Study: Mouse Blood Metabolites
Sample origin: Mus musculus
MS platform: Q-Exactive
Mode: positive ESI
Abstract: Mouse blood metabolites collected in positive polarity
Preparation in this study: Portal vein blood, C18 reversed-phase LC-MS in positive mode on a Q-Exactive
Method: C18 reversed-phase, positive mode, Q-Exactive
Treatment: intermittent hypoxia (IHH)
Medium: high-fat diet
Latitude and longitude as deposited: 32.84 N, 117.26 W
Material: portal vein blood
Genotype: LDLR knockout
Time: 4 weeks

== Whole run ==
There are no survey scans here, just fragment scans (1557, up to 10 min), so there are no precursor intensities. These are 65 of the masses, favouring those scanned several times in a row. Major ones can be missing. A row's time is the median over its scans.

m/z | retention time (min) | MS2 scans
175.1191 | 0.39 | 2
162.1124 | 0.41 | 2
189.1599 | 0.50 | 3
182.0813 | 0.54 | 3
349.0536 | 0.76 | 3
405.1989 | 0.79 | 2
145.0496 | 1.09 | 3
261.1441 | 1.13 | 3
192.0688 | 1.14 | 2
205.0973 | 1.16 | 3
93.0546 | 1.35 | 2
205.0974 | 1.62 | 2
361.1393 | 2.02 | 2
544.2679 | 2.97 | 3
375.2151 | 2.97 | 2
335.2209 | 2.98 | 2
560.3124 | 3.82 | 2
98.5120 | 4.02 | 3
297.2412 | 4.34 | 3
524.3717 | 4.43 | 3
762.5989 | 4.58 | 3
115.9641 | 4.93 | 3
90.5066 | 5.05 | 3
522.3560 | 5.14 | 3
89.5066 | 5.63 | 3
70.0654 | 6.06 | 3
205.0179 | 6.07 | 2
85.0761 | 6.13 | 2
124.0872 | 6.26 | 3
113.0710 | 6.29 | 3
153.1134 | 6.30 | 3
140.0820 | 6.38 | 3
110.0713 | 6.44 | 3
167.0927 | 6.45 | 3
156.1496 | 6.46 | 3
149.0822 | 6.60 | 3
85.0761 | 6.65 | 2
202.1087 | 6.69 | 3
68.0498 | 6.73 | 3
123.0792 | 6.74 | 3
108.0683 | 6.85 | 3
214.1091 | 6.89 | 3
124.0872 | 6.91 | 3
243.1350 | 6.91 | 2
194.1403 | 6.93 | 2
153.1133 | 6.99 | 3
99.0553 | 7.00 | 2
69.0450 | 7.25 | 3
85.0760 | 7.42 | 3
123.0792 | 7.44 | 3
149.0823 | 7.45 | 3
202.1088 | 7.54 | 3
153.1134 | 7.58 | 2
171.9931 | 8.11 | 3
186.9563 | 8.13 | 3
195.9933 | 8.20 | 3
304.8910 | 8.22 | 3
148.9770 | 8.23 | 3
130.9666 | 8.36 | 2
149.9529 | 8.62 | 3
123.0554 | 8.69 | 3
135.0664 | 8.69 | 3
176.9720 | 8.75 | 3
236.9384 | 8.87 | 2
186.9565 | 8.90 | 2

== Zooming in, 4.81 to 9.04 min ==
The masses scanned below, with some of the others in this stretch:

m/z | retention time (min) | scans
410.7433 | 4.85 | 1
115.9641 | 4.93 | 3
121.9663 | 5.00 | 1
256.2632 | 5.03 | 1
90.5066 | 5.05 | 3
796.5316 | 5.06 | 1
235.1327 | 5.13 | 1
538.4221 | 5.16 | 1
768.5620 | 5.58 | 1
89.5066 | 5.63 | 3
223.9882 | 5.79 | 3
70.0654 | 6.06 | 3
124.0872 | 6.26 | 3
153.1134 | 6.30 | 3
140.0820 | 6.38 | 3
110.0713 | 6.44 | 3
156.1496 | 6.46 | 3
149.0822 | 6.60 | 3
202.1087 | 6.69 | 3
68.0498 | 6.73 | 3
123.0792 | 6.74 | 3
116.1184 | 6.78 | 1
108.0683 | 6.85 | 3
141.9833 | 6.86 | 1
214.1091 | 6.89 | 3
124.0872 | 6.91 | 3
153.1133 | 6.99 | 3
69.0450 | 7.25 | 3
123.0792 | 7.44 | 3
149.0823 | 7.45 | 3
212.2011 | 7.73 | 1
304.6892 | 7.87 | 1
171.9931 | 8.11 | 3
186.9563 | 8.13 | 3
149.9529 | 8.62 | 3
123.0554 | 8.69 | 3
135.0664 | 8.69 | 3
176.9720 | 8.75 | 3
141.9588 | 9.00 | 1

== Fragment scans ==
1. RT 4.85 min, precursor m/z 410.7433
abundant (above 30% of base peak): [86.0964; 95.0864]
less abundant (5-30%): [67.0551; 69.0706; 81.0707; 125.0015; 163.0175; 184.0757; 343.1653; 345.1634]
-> Low-mass fragments fit 95.0864 C7H11+, 86.0964 C5H12N+, 81.0707 C6H9+, 69.0706 C5H9+, 67.0551 C5H7+.

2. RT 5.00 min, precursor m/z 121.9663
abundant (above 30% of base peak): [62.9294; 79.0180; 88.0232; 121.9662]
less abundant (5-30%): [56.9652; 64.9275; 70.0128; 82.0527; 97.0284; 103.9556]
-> No confident match or formula.

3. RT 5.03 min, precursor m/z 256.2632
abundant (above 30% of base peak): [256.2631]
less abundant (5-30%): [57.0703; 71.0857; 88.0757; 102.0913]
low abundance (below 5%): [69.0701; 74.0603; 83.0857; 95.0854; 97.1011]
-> Tentative: Palmitamide (C16H33NO, [M+H]+), C(CCCCCCCCCCC)CCCC(N)=O, or a close isomer. Lipid shorthand: FA 16:0 amide. Chain isomers are possible.

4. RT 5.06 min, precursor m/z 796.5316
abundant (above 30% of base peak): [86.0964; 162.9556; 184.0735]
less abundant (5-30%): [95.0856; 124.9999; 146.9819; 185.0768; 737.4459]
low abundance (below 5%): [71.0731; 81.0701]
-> Low-mass fragments fit 95.0856 C7H11+, 86.0964 C5H12N+.

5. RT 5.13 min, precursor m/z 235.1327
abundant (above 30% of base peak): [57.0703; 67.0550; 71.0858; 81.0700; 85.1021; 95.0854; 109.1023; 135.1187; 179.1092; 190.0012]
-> Low-mass fragments fit 95.0854 C7H11+, 85.1021 C6H13+, 81.0700 C6H9+, 71.0858 C5H11+, 57.0703 C4H9+.

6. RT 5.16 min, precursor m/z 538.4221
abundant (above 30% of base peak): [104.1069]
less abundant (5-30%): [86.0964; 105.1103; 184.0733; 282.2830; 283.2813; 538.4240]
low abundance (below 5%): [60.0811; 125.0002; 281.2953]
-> Fragments: 184.0733 C5H15NO4P+, 125.0002 C2H6O4P+, 104.1069 C5H14NO+, 86.0964 C5H12N+. The ion is C28H61NO6P+.

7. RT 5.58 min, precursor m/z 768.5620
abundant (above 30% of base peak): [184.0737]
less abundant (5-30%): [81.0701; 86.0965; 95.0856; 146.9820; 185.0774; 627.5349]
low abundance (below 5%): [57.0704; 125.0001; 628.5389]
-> Low-mass fragments fit 95.0856 C7H11+, 86.0965 C5H12N+, 81.0701 C6H9+.

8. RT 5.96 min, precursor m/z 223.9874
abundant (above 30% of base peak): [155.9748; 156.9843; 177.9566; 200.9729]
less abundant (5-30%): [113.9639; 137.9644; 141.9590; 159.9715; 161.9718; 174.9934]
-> Likely inorganic or metal-containing ion.

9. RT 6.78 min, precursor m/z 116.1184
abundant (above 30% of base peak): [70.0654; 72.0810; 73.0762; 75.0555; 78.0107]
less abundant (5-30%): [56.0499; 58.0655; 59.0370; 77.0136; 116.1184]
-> Ion C5H14N3+, likely [M+H]+ of C5H13N3; structure open.
Structure candidates for C5H13N3 [M+H]+, most likely first: 1-Amino-4-methylpiperazine, CN1CCN(N)CC1, p=32%; 1,3,6-triazocane, C1CNCNCCN1, p=24%; 1,2,5-triazocane, C1CNCCNNC1, p=5%; something else, p=39%

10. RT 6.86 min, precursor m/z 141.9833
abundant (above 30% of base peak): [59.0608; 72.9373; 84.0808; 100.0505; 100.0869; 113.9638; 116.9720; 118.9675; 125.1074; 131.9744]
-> No annotation.

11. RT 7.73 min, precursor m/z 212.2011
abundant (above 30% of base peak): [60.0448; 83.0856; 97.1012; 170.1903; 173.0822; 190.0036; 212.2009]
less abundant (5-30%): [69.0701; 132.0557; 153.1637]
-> The ion is C13H26NO+.

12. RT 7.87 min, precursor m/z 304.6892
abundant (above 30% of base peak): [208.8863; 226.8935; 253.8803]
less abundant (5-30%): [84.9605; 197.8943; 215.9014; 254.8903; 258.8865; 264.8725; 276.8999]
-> Likely inorganic or metal-containing ion.

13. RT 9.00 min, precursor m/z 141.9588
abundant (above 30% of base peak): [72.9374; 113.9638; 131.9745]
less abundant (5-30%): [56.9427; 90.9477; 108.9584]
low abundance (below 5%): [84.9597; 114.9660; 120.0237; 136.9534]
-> Likely inorganic or metal-containing ion.

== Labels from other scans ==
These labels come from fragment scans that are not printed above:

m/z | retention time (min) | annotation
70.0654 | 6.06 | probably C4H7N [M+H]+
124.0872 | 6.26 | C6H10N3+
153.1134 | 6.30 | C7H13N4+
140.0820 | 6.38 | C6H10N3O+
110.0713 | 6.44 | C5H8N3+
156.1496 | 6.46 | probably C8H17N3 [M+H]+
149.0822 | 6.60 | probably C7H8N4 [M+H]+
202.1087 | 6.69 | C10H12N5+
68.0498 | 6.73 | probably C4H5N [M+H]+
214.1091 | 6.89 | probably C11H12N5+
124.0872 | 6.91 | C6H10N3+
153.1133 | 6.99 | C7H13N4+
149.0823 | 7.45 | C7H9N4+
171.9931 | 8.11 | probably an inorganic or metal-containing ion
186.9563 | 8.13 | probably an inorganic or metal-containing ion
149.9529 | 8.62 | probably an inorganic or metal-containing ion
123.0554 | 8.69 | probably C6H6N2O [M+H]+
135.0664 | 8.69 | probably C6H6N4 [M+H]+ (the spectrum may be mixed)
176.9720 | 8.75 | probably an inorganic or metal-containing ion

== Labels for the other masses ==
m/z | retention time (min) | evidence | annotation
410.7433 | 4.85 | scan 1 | unlabelled
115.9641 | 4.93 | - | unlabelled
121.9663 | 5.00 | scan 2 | unlabelled
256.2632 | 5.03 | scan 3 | tentatively Palmitamide or an isomer, C16H33NO [M+H]+, usually a lab contaminant
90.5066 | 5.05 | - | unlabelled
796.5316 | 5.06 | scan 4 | unlabelled
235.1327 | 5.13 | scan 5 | unlabelled
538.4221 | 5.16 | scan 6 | C28H61NO6P+
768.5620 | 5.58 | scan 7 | unlabelled
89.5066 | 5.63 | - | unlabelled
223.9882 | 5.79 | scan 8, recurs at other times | probably an inorganic or metal-containing ion (perhaps background, or a peak's tail)
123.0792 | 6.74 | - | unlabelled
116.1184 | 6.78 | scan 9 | probably C5H13N3 [M+H]+
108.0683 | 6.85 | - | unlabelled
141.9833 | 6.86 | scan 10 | unlabelled
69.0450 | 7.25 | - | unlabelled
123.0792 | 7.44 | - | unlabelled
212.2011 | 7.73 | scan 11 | C13H26NO+
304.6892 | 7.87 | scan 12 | probably an inorganic or metal-containing ion
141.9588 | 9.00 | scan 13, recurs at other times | probably an inorganic or metal-containing ion (perhaps background, or a peak's tail)